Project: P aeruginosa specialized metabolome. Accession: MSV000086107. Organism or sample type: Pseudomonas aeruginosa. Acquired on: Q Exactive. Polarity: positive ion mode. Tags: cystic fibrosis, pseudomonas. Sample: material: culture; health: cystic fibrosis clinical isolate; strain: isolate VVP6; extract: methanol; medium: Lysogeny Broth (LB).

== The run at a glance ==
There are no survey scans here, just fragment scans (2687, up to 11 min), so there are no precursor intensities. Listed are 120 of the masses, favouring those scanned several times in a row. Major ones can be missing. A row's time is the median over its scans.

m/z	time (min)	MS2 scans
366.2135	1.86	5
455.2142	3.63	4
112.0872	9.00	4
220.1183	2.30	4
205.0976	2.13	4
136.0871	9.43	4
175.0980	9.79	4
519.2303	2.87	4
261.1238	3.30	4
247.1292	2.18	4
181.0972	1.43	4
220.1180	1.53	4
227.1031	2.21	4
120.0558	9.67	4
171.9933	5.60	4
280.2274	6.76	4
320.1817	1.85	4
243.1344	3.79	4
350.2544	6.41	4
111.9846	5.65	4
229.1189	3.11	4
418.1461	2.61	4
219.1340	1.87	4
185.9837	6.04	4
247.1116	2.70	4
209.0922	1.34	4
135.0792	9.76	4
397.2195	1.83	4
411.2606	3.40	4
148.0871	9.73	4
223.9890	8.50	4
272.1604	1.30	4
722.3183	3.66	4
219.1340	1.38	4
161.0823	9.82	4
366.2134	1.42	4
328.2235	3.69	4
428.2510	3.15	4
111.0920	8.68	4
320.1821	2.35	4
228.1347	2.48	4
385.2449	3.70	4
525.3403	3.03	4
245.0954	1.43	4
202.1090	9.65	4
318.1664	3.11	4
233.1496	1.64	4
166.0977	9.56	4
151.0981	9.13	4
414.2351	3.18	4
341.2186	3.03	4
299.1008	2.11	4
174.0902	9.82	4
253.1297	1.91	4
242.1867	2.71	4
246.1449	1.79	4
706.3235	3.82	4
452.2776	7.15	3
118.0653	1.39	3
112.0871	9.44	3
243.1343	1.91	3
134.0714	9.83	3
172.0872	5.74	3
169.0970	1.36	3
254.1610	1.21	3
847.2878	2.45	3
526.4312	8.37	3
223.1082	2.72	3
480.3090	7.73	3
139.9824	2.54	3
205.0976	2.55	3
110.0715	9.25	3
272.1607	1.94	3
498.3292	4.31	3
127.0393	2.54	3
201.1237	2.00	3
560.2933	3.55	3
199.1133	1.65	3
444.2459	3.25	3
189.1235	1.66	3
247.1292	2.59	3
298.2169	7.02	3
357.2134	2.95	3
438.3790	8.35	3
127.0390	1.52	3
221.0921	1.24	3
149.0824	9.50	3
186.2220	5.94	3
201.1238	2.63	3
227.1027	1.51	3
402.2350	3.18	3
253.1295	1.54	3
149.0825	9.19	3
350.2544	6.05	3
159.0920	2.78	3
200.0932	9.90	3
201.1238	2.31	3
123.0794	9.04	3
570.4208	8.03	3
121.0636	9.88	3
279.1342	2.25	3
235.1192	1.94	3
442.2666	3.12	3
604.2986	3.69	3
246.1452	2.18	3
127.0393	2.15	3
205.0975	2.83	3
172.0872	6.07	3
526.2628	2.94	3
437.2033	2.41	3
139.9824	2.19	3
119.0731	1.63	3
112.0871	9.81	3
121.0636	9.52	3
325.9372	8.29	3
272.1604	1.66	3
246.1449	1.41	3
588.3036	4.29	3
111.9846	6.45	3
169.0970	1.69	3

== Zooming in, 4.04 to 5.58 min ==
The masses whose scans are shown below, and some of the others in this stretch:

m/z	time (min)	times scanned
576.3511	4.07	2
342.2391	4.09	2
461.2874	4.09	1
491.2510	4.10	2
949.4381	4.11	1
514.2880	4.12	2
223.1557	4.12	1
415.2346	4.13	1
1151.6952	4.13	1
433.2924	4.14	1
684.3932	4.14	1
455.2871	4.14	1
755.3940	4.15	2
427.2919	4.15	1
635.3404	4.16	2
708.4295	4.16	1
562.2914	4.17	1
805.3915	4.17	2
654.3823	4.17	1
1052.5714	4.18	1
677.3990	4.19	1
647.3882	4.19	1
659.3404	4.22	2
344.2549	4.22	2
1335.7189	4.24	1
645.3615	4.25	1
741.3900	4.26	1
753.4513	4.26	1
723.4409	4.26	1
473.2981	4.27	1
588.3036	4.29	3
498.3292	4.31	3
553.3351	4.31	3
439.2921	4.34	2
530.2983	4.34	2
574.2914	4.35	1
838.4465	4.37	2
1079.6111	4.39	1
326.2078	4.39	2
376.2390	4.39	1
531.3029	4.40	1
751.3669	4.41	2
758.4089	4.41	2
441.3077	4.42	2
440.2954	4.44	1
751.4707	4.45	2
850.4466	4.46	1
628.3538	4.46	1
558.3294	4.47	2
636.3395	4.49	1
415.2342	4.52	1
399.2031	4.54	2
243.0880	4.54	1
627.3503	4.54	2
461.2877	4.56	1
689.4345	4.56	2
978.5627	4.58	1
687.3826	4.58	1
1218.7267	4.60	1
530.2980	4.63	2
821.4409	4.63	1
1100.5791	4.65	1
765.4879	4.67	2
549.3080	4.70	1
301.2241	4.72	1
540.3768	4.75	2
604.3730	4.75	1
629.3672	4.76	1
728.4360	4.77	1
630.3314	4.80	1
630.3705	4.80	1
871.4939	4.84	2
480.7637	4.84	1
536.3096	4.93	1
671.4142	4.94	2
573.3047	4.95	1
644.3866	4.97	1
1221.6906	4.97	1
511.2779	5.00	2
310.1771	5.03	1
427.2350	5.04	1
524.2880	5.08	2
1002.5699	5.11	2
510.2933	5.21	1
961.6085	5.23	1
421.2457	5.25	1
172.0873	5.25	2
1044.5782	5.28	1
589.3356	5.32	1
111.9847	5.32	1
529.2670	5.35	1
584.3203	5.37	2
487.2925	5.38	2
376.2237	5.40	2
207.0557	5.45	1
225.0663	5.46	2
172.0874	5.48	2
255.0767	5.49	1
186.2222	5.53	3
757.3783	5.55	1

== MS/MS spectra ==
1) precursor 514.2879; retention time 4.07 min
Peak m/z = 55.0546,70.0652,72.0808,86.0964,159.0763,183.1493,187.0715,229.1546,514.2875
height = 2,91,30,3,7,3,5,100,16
Composition C23H40N5O8+; not identified further. (p = 0.99).
Annotated peaks: m/z 514.2875 C23H40N5O8+ precursor; m/z 229.1546 C11H21N2O3+; m/z 187.0715 C7H11N2O4+; m/z 159.0763 C6H11N2O3+; m/z 72.0808 C4H10N+; m/z 70.0652 C4H8N+

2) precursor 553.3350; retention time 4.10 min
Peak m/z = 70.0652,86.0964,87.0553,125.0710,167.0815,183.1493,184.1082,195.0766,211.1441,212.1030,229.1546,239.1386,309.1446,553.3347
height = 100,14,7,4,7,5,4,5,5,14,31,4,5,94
Likely formula C26H44N6O7 ([M+H]+, ion C26H45N6O7+). (p = 0.99).
Annotated peaks: m/z 553.3347 C26H45N6O7+ precursor; m/z 309.1446 C15H21N2O5+; m/z 239.1386 C12H19N2O3+; m/z 229.1546 C11H21N2O3+; m/z 212.1030 C9H14N3O3+; m/z 211.1441 C11H19N2O2+; m/z 195.0766 C9H11N2O3+; m/z 184.1082 C8H14N3O2+; m/z 183.1493 C10H19N2O+; m/z 167.0815 C8H11N2O2+; m/z 125.0710 C6H9N2O+; m/z 87.0553 C3H7N2O+; m/z 86.0964 C5H12N+; m/z 70.0652 C4H8N+

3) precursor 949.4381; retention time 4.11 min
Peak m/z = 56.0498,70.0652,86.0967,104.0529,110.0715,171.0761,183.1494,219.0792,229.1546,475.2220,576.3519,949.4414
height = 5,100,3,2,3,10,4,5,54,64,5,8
Likely formula C20H34N4O7S ([2M+H]+, ion C40H69N8O14S2+). Another ion of the same compound would help confirm this. (p = 0.90).
Annotated peaks: m/z 949.4414 C40H69N8O14S2+ precursor; m/z 229.1546 C11H21N2O3+; m/z 183.1494 C10H19N2O+; m/z 171.0761 C7H11N2O3+; m/z 70.0652 C4H8N+; m/z 56.0498 C3H6N+

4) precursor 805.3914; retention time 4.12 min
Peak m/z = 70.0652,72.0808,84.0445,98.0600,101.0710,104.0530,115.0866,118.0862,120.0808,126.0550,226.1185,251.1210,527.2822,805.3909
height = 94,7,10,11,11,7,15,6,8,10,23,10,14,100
Likely formula C37H56N8O10S ([M+H]+, ion C37H57N8O10S+). (p = 0.95). Class: Polypeptides.
Annotated peaks: m/z 805.3909 C37H57N8O10S+ precursor; m/z 226.1185 C10H16N3O3+; m/z 126.0550 C6H8NO2+; m/z 120.0808 C8H10N+; m/z 118.0862 C5H12NO2+; m/z 115.0866 C5H11N2O+; m/z 104.0530 C4H10NS+; m/z 101.0710 C4H9N2O+; m/z 98.0600 C5H8NO+; m/z 84.0445 C4H6NO+; m/z 72.0808 C4H10N+; m/z 70.0652 C4H8N+
Structure candidates for C37H56N8O10S [M+H]+, most likely first: CSCCC(N)C(=O)NC(Cc1ccccc1)C(=O)N1CCCC1C(=O)N1CCCC1C(=O)NC(CCC(N)=O)C(=O)NC(CO)C(=O)NC(C(=O)O)C(C)C (in silico): 0.19; other: 0.81

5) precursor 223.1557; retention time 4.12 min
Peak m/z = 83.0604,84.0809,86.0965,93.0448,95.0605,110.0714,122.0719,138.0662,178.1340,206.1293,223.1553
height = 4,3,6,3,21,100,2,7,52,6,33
Composition C11H19N4O+; not identified further. (p = 1.00). Class: Carboxylic acids and derivatives.
Annotated peaks: m/z 223.1553 C11H19N4O+ precursor; m/z 206.1293 C11H16N3O+ (loss of NH3); m/z 178.1340 C10H16N3+ (loss of CH3NO); m/z 138.0662 C6H8N3O+ (loss of C5H11N); m/z 110.0714 C5H8N3+; m/z 95.0605 C5H7N2+; m/z 86.0965 C5H12N+; m/z 83.0604 C4H7N2+

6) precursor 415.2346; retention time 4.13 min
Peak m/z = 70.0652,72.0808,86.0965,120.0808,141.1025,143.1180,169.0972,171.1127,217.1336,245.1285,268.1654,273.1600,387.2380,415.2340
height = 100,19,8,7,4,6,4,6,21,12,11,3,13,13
Likely formula C22H30N4O4 ([M+H]+, ion C22H31N4O4+). (p = 0.97). Class: Carboxylic acids and derivatives.
Annotated peaks: m/z 415.2340 C22H31N4O4+ precursor; m/z 387.2380 C21H31N4O3+ (loss of CO); m/z 268.1654 C13H22N3O3+; m/z 245.1285 C14H17N2O2+; m/z 217.1336 C13H17N2O+; m/z 171.1127 C8H15N2O2+; m/z 143.1180 C7H15N2O+; m/z 141.1025 C7H13N2O+; m/z 120.0808 C8H10N+; m/z 86.0965 C5H12N+; m/z 72.0808 C4H10N+; m/z 70.0652 C4H8N+
Structure candidates for C22H30N4O4 [M+H]+, most likely first: CC1NC(=O)C(C(C)C)NC(=O)C(Cc2ccccc2)NC(=O)C2CCCN2C1=O (in silico): 0.06; CC1NC(=O)C2CCCN2C(=O)C(Cc2ccccc2)NC(=O)C(C(C)C)NC1=O (in silico): 0.06; other: 0.88

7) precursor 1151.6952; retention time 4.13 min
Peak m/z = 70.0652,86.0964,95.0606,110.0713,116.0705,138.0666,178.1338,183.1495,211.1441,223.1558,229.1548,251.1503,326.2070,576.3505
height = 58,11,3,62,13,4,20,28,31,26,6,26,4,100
Likely formula C28H45N7O6 ([2M+H]+, ion C56H91N14O12+). (p = 0.91). Class: Polypeptides. Another ion of the same compound would help confirm this.
Annotated peaks: m/z 251.1503 C12H19N4O2+; m/z 229.1548 C11H21N2O3+; m/z 223.1558 C11H19N4O+; m/z 211.1441 C11H19N2O2+; m/z 183.1495 C10H19N2O+; m/z 178.1338 C10H16N3+; m/z 116.0705 C5H10NO2+; m/z 110.0713 C5H8N3+; m/z 86.0964 C5H12N+; m/z 70.0652 C4H8N+

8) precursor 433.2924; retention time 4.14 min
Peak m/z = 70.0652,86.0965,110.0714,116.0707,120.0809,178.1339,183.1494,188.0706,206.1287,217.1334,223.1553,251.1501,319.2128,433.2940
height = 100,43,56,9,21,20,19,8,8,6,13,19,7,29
By mass alone: 120.0809 C8H10N+, 116.0707 C5H10NO2+, 110.0714 C5H8N3+, 86.0965 C5H12N+, 70.0652 C4H8N+. Candidate ion formulas, none certain: C22H37N6O3+, score 0.30.

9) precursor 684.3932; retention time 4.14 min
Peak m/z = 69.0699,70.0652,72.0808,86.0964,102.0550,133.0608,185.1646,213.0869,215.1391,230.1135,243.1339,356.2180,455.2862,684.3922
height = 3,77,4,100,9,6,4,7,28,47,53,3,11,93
Likely formula C31H53N7O10 ([M+H]+, ion C31H54N7O10+). (p = 0.98). Class: Carboxylic acids and derivatives.
Annotated peaks: m/z 684.3922 C31H54N7O10+ precursor; m/z 243.1339 C11H19N2O4+; m/z 230.1135 C9H16N3O4+; m/z 215.1391 C10H19N2O3+; m/z 213.0869 C9H13N2O4+; m/z 185.1646 C10H21N2O+; m/z 133.0608 C4H9N2O3+; m/z 102.0550 C4H8NO2+; m/z 86.0964 C5H12N+; m/z 72.0808 C4H10N+; m/z 70.0652 C4H8N+

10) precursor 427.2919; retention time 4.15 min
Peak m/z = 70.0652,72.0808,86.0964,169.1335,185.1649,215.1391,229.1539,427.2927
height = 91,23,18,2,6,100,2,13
Likely formula C21H38N4O5 ([M+H]+, ion C21H39N4O5+). (p = 1.00). Class: Polypeptides.
Annotated peaks: m/z 427.2927 C21H39N4O5+ precursor; m/z 215.1391 C10H19N2O3+; m/z 185.1649 C10H21N2O+; m/z 86.0964 C5H12N+; m/z 72.0808 C4H10N+; m/z 70.0652 C4H8N+
Structure candidates for C21H38N4O5 [M+H]+, most likely first: CC(C)CC(NC(=O)C(N)C(C)C)C(=O)N1CCCC1C(=O)NC(C(=O)O)C(C)C: 0.15; CCC(C)C(NC(=O)C(N)C(C)C)C(=O)N1CCCC1C(=O)NC(C(=O)O)C(C)C (in silico): 0.07; other: 0.78

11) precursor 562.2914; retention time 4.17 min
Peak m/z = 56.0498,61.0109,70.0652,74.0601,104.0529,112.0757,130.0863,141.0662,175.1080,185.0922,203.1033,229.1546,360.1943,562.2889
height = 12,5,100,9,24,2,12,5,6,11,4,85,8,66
Likely formula C24H43N5O8S ([M+H]+, ion C24H44N5O8S+). (p = 0.96).
Annotated peaks: m/z 562.2889 C24H44N5O8S+ precursor; m/z 360.1943 C16H30N3O4S+; m/z 229.1546 C11H21N2O3+; m/z 203.1033 C8H15N2O4+; m/z 185.0922 C8H13N2O3+; m/z 175.1080 C7H15N2O3+; m/z 141.0662 C6H9N2O2+; m/z 130.0863 C6H12NO2+; m/z 104.0529 C4H10NS+; m/z 74.0601 C3H8NO+; m/z 70.0652 C4H8N+; m/z 61.0109 C2H5S+; m/z 56.0498 C3H6N+
Structure candidates for C24H43N5O8S [M+H]+, most likely first: CSCCC(NC(=O)C(NC(=O)C(N)C(C)O)C(C)O)C(=O)N1CCCC1C(=O)NC(CC(C)C)C(=O)O (in silico): 0.07; CCC(C)C(NC(=O)C1CCCN1C(=O)C(CCSC)NC(=O)C(NC(=O)C(N)C(C)O)C(C)O)C(=O)O (in silico): 0.05; other: 0.88

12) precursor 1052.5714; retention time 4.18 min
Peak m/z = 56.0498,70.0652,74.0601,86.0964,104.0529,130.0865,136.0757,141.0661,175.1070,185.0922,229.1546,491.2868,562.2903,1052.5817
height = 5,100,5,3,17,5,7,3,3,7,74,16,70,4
By mass alone: 136.0757 C8H10NO+, 130.0865 C6H12NO2+, 74.0601 C3H8NO+, 70.0652 C4H8N+, 56.0498 C3H6N+.

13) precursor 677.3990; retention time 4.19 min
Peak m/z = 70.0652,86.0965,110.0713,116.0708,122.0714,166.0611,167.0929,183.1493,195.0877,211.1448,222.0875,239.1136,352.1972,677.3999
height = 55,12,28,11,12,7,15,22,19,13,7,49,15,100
Likely formula C32H52N8O8 ([M+H]+, ion C32H53N8O8+). (p = 0.98). Class: Polypeptides.
Annotated peaks: m/z 677.3999 C32H53N8O8+ precursor; m/z 239.1136 C10H15N4O3+; m/z 222.0875 C10H12N3O3+; m/z 211.1448 C11H19N2O2+; m/z 195.0877 C8H11N4O2+; m/z 183.1493 C10H19N2O+; m/z 167.0929 C7H11N4O+; m/z 166.0611 C7H8N3O2+; m/z 122.0714 C6H8N3+; m/z 116.0708 C5H10NO2+; m/z 110.0713 C5H8N3+; m/z 86.0965 C5H12N+; m/z 70.0652 C4H8N+

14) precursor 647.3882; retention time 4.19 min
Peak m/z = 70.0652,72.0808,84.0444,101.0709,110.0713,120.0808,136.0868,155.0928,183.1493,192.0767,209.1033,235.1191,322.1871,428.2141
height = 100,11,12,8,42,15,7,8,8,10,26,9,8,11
[M+H]+ of C31H50N8O7; a weak lead is CC(C)CC(N)C(=O)NC(Cc1cnc[nH]1)C(=O)NC(CC(C)C)C(=O)N1CCCC1C(=O)NC(C)C(=O)N1CCCC1C(=O)O or something close to it. (p = 0.52). Class: Polypeptides.
Annotated peaks: m/z 428.2141 C18H30N5O7+; m/z 235.1191 C11H15N4O2+; m/z 209.1033 C9H13N4O2+; m/z 192.0767 C9H10N3O2+; m/z 183.1493 C10H19N2O+; m/z 155.0928 C6H11N4O+; m/z 136.0868 C7H10N3+; m/z 120.0808 C8H10N+; m/z 110.0713 C5H8N3+; m/z 101.0709 C4H9N2O+; m/z 84.0444 C4H6NO+; m/z 72.0808 C4H10N+; m/z 70.0652 C4H8N+

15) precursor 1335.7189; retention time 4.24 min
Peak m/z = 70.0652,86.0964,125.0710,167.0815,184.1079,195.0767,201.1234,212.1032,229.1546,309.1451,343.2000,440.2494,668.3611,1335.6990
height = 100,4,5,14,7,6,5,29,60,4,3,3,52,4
Likely formula C30H49N7O10 ([2M+H]+, ion C60H99N14O20+). Another ion of the same compound would help confirm this. (p = 0.83).
Annotated peaks: m/z 229.1546 C11H21N2O3+; m/z 212.1032 C9H14N3O3+; m/z 201.1234 C9H17N2O3+; m/z 195.0767 C9H11N2O3+; m/z 184.1079 C8H14N3O2+; m/z 167.0815 C8H11N2O2+; m/z 125.0710 C6H9N2O+; m/z 86.0964 C5H12N+; m/z 70.0652 C4H8N+

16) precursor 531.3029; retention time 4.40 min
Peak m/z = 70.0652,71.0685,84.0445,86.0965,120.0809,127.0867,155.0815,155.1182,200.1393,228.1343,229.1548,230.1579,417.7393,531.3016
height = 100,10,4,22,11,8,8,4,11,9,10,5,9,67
By mass alone: 155.0815 C7H11N2O2+, 127.0867 C6H11N2O+, 120.0809 C8H10N+, 86.0965 C5H12N+, 70.0652 C4H8N+. Candidate ion formulas, none certain: C24H43N4O9+, score 0.27.

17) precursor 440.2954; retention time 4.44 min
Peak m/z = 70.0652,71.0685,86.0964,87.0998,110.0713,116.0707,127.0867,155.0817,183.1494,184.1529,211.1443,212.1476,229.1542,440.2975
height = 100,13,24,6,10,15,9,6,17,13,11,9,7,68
Likely formula C22H38N4O5 ([M+H]+, ion C22H39N4O5+). (p = 0.93) Class: Polypeptides. The selected precursor is its M+1 isotope peak.

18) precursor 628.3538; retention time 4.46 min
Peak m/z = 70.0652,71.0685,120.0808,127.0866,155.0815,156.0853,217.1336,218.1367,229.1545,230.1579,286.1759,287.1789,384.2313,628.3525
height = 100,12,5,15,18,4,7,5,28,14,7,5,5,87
[M+H]+ of C32H46N6O7; a weak lead is Isoleucine, L-prolyl-phenylalanyl-prolylglycyl-prolyl-, CCC(C)C(NC(=O)C1CCCN1C(=O)CNC(=O)C1CCCN1C(=O)C(Cc1ccccc1)NC(=O)C1CCCN1)C(=O)O or something close to it. (p = 0.68) Class: Polypeptides. The selected precursor is its M+1 isotope peak.

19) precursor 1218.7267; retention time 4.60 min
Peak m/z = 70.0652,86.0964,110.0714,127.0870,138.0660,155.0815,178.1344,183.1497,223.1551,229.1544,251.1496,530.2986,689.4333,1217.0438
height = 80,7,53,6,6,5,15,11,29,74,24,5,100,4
By mass alone: 138.0660 C6H8N3O+, 127.0870 C6H11N2O+, 110.0714 C5H8N3+, 86.0964 C5H12N+, 70.0652 C4H8N+.

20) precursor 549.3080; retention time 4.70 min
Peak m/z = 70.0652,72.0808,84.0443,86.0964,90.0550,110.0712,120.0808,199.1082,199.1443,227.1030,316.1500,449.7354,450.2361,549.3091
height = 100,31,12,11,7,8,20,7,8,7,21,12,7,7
By mass alone: 120.0808 C8H10N+, 110.0712 C5H8N3+, 90.0550 C3H8NO2+, 86.0964 C5H12N+, 84.0443 C4H6NO+, 72.0808 C4H10N+, 70.0652 C4H8N+.

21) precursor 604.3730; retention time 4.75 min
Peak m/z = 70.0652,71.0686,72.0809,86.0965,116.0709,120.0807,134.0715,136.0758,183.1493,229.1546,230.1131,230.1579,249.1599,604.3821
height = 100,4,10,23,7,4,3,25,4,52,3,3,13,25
[M+H]+ of C31H49N5O7; a weak lead is CCC(C)C(NC(=O)C(N)Cc1ccc(O)cc1)C(=O)NC(C(=O)N1CCCC1C(=O)NC(CC(C)C)C(=O)O)C(C)C or something close to it. (p = 0.52). Class: Polypeptides.
Annotated peaks: m/z 249.1599 C14H21N2O2+; m/z 229.1546 C11H21N2O3+; m/z 183.1493 C10H19N2O+; m/z 136.0758 C8H10NO+; m/z 120.0807 C8H10N+; m/z 116.0709 C5H10NO2+; m/z 86.0965 C5H12N+; m/z 72.0809 C4H10N+; m/z 70.0652 C4H8N+
Structure candidates for C31H49N5O7 [M+H]+, most likely first: CCC(C)C(NC(=O)C(N)Cc1ccc(O)cc1)C(=O)NC(C(=O)N1CCCC1C(=O)NC(CC(C)C)C(=O)O)C(C)C: 0.10; other: 0.90

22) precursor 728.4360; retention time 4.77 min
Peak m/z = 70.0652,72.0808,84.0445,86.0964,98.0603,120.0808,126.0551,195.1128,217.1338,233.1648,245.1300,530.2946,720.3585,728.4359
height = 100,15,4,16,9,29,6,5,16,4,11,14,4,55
By mass alone: 126.0551 C6H8NO2+, 120.0808 C8H10N+, 98.0603 C5H8NO+, 86.0964 C5H12N+, 72.0808 C4H10N+, 70.0652 C4H8N+.

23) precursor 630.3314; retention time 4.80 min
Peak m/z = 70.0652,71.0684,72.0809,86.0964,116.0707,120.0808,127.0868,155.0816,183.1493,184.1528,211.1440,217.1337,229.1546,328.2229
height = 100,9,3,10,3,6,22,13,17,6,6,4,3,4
By mass alone: 155.0816 C7H11N2O2+, 127.0868 C6H11N2O+, 120.0808 C8H10N+, 86.0964 C5H12N+, 70.0652 C4H8N+.

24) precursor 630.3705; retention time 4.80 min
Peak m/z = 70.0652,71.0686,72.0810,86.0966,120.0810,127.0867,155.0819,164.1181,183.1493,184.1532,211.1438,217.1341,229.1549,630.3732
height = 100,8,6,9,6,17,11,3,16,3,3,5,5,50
[M+H]+ of C32H48N6O7; a weak lead is CCC(C)C(NC(=O)C1CCCN1C(=O)C(Cc1ccccc1)NC(=O)C1CCCN1C(=O)CN)C(=O)NC(C(=O)O)C(C)C or something close to it. (p = 0.51) Class: Polypeptides. The selected precursor is its M+1 isotope peak.

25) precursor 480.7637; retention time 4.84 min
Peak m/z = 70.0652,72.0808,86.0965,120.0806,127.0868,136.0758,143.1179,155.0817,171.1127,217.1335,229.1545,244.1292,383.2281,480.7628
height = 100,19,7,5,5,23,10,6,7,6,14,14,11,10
By mass alone: 171.1127 C8H15N2O2+, 155.0817 C7H11N2O2+, 143.1179 C7H15N2O+, 136.0758 C8H10NO+, 120.0806 C8H10N+, 86.0965 C5H12N+, 72.0808 C4H10N+, 70.0652 C4H8N+.

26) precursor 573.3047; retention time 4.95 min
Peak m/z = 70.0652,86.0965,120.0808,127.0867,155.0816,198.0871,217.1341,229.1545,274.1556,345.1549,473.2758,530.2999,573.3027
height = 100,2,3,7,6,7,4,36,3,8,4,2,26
Tentative composition C28H46KN4O6+. Another ion of the same compound would help confirm this. (p = 0.86).
Annotated peaks: m/z 573.3027 C28H46KN4O6+ precursor; m/z 229.1545 C11H21N2O3+; m/z 217.1341 C13H17N2O+; m/z 198.0871 C8H12N3O3+; m/z 155.0816 C7H11N2O2+; m/z 127.0867 C6H11N2O+; m/z 70.0652 C4H8N+

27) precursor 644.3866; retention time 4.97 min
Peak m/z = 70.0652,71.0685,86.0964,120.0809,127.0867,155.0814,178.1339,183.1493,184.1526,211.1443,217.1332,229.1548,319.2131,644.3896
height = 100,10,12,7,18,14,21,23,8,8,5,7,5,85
Composition C33H51N6O7+; not identified further. (p = 0.91) Class: Polypeptides. The selected precursor is its M+1 isotope peak.

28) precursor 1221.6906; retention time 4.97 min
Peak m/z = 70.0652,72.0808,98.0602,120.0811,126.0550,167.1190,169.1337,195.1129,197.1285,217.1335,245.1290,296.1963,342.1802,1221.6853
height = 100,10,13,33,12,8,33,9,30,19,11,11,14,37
By mass alone: 169.1337 C9H17N2O+, 126.0550 C6H8NO2+, 120.0811 C8H10N+, 98.0602 C5H8NO+, 72.0808 C4H10N+, 70.0652 C4H8N+.

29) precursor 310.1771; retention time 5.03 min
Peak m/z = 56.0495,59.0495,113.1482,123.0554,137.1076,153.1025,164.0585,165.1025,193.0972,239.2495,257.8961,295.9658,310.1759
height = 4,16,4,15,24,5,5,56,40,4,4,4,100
Likely formula C15H23N3O4 ([M+H]+, ion C15H24N3O4+). (p = 0.83). Class: Carboxylic acids and derivatives.
Annotated peaks: m/z 310.1759 C15H24N3O4+ precursor; m/z 193.0972 C10H13N2O2+; m/z 165.1025 C9H13N2O+; m/z 153.1025 C8H13N2O+; m/z 137.1076 C8H13N2+; m/z 123.0554 C6H7N2O+; m/z 59.0495 C3H7O+; m/z 56.0495 C3H6N+

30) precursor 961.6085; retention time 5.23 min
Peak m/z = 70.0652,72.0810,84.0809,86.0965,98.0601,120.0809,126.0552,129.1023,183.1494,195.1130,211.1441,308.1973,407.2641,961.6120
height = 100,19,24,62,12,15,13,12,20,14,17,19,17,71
By mass alone: 129.1023 C6H13N2O+, 126.0552 C6H8NO2+, 120.0809 C8H10N+, 98.0601 C5H8NO+, 86.0965 C5H12N+, 84.0809 C5H10N+, 72.0810 C4H10N+, 70.0652 C4H8N+.

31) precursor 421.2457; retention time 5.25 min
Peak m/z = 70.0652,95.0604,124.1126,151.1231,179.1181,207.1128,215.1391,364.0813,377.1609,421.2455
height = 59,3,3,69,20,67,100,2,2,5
Likely formula C21H32N4O5 ([M+H]+, ion C21H33N4O5+). (p = 0.81). Class: Carboxylic acids and derivatives.
Annotated peaks: m/z 421.2455 C21H33N4O5+ precursor; m/z 215.1391 C10H19N2O3+; m/z 207.1128 C11H15N2O2+; m/z 179.1181 C10H15N2O+; m/z 151.1231 C9H15N2+; m/z 70.0652 C4H8N+

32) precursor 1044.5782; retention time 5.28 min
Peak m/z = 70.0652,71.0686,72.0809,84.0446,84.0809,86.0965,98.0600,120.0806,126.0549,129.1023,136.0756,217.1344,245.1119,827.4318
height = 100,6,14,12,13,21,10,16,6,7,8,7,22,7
By mass alone: 136.0756 C8H10NO+, 129.1023 C6H13N2O+, 126.0549 C6H8NO2+, 120.0806 C8H10N+, 98.0600 C5H8NO+, 86.0965 C5H12N+, 84.0809 C5H10N+, 84.0446 C4H6NO+, 72.0809 C4H10N+, 70.0652 C4H8N+.

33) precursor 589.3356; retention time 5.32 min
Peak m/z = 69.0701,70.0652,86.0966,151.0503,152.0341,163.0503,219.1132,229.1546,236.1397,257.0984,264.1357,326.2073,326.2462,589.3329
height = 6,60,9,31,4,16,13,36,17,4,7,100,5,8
Likely formula C29H44N6O7 ([M+H]+, ion C29H45N6O7+). (p = 0.80).
Annotated peaks: m/z 589.3329 C29H45N6O7+ precursor; m/z 326.2073 C16H28N3O4+; m/z 257.0984 C8H13N6O4+; m/z 236.1397 C12H18N3O2+; m/z 229.1546 C11H21N2O3+; m/z 219.1132 C12H15N2O2+; m/z 163.0503 C8H7N2O2+; m/z 152.0341 C7H6NO3+; m/z 151.0503 C7H7N2O2+; m/z 86.0966 C5H12N+; m/z 70.0652 C4H8N+; m/z 69.0701 C5H9+

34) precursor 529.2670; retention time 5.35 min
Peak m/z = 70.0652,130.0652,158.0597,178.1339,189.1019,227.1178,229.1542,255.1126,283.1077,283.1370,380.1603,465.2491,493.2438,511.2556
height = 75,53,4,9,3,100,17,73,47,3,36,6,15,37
Tentative composition C27H37N4O7+. Another ion of the same compound would help confirm this. (p = 0.88).
Annotated peaks: m/z 511.2556 C27H35N4O6+ (loss of H2O); m/z 493.2438 C27H33N4O5+ (loss of 2 H2O); m/z 465.2491 C26H33N4O4+ (loss of CH2O2 + H2O); m/z 380.1603 C21H22N3O4+; m/z 283.1077 C16H15N2O3+; m/z 255.1126 C15H15N2O2+; m/z 229.1542 C11H21N2O3+; m/z 227.1178 C14H15N2O+; m/z 178.1339 C10H16N3+; m/z 130.0652 C9H8N+; m/z 70.0652 C4H8N+

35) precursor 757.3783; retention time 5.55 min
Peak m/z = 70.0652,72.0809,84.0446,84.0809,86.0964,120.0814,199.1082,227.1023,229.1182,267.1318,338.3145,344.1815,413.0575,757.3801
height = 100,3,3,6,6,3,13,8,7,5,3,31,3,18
By mass alone: 86.0964 C5H12N+, 84.0809 C5H10N+, 70.0652 C4H8N+.

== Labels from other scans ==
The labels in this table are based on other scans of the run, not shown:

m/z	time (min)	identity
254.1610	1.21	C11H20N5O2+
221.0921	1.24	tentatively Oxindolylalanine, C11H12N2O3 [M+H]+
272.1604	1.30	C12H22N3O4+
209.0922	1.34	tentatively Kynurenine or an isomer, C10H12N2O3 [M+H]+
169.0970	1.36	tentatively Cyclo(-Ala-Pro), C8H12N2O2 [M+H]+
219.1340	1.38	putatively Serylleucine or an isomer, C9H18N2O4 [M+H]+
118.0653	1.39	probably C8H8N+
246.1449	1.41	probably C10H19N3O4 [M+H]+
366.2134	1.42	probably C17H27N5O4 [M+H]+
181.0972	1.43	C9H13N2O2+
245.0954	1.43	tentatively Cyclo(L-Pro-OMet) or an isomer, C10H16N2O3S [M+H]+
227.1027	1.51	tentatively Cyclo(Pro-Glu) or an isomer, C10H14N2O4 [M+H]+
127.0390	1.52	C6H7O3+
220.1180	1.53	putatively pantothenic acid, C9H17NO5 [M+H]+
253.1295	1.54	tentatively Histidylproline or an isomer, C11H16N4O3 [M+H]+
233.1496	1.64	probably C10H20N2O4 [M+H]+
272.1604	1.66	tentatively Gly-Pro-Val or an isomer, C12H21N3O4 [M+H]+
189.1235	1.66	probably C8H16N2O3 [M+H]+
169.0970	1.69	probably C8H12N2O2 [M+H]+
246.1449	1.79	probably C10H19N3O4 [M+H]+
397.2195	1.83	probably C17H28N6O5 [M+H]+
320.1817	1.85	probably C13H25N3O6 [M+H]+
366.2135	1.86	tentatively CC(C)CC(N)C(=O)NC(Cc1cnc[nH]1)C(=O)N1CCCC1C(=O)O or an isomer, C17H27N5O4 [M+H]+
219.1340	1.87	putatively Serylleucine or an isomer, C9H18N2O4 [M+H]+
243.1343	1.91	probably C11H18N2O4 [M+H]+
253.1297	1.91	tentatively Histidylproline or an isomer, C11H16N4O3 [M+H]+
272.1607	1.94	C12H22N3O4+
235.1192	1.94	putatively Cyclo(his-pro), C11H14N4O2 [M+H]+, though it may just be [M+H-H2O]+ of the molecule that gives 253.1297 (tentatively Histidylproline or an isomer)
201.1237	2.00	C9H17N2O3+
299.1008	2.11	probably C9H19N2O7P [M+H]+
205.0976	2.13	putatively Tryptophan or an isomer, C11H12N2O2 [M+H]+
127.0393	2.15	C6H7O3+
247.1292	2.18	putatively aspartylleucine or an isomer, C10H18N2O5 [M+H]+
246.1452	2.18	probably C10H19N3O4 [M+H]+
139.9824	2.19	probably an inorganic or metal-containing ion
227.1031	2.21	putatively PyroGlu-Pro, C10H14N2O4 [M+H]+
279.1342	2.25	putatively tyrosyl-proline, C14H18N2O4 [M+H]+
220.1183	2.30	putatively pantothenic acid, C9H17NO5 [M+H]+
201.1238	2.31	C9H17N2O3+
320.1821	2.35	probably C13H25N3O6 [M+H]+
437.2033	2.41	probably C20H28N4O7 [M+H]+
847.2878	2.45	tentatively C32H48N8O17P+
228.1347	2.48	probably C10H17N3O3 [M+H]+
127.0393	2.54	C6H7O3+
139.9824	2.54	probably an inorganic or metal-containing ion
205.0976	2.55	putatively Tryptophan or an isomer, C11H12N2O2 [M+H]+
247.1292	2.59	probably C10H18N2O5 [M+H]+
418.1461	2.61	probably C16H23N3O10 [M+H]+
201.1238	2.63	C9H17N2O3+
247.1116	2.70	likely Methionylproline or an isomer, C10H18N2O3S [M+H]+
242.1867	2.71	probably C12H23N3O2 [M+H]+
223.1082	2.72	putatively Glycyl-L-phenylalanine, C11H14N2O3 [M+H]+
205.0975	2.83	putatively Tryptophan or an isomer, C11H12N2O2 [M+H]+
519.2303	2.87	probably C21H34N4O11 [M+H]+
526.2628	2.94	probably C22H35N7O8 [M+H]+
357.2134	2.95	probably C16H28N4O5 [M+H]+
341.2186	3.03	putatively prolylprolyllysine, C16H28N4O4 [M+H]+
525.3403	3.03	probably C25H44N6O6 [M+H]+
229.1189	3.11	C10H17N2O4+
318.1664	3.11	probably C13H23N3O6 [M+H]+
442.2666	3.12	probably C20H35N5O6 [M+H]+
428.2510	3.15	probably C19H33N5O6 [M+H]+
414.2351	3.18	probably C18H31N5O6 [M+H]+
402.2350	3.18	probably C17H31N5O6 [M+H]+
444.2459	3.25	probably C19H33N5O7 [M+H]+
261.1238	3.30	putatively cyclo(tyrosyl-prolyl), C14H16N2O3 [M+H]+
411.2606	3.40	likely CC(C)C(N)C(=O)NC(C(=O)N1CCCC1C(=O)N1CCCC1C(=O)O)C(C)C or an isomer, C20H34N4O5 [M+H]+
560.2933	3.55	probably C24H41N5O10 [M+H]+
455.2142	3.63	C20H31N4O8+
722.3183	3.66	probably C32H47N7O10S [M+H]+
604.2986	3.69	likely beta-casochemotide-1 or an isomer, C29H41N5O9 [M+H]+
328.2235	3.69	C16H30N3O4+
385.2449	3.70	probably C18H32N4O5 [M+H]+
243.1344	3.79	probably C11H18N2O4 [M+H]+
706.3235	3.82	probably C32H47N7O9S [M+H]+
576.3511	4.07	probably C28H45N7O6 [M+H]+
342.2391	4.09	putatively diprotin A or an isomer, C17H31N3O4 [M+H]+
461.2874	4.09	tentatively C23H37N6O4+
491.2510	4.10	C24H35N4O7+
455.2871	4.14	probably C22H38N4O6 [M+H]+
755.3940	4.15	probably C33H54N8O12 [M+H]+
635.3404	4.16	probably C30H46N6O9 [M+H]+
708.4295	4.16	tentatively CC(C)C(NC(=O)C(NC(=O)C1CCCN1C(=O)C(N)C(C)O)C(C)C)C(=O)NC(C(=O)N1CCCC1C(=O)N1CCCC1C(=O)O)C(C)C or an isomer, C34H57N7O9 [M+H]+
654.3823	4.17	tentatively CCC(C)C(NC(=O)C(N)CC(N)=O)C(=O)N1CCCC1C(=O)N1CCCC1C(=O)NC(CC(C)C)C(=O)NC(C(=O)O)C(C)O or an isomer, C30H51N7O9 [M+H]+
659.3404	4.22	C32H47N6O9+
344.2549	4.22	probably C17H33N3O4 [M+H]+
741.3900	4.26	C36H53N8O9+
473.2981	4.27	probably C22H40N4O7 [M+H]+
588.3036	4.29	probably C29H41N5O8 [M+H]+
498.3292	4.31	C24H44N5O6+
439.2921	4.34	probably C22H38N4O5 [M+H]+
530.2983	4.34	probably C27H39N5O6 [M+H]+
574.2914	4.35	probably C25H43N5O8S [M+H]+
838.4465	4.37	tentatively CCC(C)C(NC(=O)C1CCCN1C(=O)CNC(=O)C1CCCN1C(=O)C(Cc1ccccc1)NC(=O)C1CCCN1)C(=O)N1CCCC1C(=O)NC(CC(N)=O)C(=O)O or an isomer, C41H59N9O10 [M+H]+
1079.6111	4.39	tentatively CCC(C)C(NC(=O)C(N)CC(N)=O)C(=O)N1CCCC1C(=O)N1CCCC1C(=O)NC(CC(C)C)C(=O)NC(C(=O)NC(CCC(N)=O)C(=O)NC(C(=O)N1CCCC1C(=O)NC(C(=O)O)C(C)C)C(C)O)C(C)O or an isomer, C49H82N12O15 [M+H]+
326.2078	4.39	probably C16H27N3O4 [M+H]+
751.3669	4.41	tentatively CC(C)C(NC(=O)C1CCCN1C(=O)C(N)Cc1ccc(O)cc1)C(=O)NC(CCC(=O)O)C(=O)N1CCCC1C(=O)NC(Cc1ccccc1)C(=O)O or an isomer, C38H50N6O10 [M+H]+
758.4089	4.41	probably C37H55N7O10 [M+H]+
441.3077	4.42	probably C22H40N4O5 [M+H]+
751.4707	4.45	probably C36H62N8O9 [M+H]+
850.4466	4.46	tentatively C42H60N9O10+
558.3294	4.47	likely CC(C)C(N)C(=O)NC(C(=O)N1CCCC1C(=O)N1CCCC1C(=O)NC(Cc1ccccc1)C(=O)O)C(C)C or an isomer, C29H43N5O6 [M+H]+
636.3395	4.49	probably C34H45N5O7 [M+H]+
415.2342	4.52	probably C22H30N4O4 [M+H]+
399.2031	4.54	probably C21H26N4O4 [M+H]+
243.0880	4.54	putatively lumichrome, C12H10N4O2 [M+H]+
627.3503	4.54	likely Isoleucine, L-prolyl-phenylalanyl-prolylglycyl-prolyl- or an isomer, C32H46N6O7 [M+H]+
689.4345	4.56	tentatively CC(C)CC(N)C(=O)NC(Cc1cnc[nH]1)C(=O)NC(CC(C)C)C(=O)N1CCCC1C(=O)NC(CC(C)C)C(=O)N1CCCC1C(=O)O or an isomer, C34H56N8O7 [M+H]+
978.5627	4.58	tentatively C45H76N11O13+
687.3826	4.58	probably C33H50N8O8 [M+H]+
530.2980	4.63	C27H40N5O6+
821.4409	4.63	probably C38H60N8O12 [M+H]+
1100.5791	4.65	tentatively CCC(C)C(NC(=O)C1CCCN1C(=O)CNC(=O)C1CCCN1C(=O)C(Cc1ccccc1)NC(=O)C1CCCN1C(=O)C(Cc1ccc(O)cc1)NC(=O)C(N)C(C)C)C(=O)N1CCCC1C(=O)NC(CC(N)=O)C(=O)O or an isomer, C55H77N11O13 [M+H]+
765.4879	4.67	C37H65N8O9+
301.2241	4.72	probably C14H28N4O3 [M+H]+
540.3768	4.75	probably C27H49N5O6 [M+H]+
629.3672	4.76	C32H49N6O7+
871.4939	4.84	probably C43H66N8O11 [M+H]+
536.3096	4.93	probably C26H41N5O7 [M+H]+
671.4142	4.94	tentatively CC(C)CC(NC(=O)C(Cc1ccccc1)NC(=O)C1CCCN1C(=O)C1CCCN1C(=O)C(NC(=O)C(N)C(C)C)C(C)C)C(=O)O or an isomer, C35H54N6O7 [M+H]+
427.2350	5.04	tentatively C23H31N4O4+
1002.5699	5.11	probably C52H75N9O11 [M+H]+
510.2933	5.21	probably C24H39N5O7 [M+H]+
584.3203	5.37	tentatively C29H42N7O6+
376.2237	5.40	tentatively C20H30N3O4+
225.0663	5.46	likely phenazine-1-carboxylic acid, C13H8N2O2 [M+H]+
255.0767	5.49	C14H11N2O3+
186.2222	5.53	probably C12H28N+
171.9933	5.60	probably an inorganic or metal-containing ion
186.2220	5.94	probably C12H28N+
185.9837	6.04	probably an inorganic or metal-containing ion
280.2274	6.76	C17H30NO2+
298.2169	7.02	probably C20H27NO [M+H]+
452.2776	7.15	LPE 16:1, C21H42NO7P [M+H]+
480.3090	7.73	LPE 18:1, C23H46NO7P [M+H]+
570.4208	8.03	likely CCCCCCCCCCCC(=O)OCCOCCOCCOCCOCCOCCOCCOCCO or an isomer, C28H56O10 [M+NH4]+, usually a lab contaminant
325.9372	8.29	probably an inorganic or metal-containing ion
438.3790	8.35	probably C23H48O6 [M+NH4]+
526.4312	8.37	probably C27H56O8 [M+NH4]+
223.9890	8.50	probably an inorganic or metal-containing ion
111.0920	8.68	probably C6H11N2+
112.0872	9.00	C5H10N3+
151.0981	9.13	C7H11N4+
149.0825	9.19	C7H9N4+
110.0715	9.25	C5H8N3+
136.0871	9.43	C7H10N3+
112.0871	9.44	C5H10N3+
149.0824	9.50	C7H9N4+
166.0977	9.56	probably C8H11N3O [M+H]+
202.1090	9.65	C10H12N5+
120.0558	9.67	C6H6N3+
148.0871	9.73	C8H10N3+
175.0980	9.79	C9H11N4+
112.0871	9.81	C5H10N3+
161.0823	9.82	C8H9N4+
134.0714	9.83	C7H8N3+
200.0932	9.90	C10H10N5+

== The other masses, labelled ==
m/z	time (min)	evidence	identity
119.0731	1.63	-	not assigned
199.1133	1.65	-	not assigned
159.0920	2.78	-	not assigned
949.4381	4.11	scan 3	probably C20H34N4O7S [2M+H]+
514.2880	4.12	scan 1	C23H40N5O8+
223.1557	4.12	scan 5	C11H19N4O+
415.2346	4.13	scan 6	probably C22H30N4O4 [M+H]+
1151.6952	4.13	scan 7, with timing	probably [2M+H]+ of the molecule that gives 576.3511 (C28H45N7O6)
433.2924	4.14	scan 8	not assigned
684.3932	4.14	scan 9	probably C31H53N7O10 [M+H]+
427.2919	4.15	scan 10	probably C21H38N4O5 [M+H]+
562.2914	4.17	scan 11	probably C24H43N5O8S [M+H]+
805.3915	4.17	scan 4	probably C37H56N8O10S [M+H]+
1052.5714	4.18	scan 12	not assigned
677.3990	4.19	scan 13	probably C32H52N8O8 [M+H]+
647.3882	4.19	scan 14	tentatively CC(C)CC(N)C(=O)NC(Cc1cnc[nH]1)C(=O)NC(CC(C)C)C(=O)N1CCCC1C(=O)NC(C)C(=O)N1CCCC1C(=O)O or an isomer, C31H50N8O7 [M+H]+
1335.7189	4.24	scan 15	probably C30H49N7O10 [2M+H]+
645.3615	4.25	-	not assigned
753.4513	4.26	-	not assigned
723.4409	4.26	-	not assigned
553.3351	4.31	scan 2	probably C26H44N6O7 [M+H]+
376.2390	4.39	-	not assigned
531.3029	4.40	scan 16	not assigned
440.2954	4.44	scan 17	perhaps an isotope peak of C22H39N4O5+
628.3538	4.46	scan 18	perhaps an isotope peak of C32H47N6O7+
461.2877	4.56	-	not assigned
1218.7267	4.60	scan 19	not assigned
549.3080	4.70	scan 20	not assigned
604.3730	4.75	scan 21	tentatively CCC(C)C(NC(=O)C(N)Cc1ccc(O)cc1)C(=O)NC(C(=O)N1CCCC1C(=O)NC(CC(C)C)C(=O)O)C(C)C or an isomer, C31H49N5O7 [M+H]+
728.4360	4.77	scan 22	not assigned
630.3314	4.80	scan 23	not assigned
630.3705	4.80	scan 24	perhaps an isotope peak of C32H49N6O7+
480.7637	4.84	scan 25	not assigned
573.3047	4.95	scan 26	tentatively C28H46KN4O6+
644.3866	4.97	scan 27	perhaps an isotope peak of C33H51N6O7+
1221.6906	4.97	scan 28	not assigned
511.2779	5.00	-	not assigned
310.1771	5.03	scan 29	probably C15H23N3O4 [M+H]+
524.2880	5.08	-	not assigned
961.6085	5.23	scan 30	not assigned
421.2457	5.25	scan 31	probably C21H32N4O5 [M+H]+
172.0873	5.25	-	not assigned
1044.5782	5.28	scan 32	not assigned
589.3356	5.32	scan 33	probably C29H44N6O7 [M+H]+
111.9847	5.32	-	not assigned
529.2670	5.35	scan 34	tentatively C27H37N4O7+
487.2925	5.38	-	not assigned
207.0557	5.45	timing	probably [M+H-H2O]+ of the molecule that gives 225.0663 (likely phenazine-1-carboxylic acid)
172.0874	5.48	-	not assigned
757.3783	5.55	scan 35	not assigned
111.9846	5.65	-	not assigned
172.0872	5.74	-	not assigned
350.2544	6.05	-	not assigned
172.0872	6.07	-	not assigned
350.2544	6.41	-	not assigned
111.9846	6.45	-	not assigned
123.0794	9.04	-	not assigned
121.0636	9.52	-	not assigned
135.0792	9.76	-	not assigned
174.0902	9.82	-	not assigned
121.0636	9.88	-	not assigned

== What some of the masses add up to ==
- At 4.07 min, 2 masses probably come from one molecule, C28H45N7O6: 576.3511 [M+H]+ and 1151.6952 [2M+H]+.
- At 5.46 min, 2 masses probably come from one molecule, likely phenazine-1-carboxylic acid (C13H8N2O2): 225.0663 [M+H]+ and 207.0557 [M+H-H2O]+.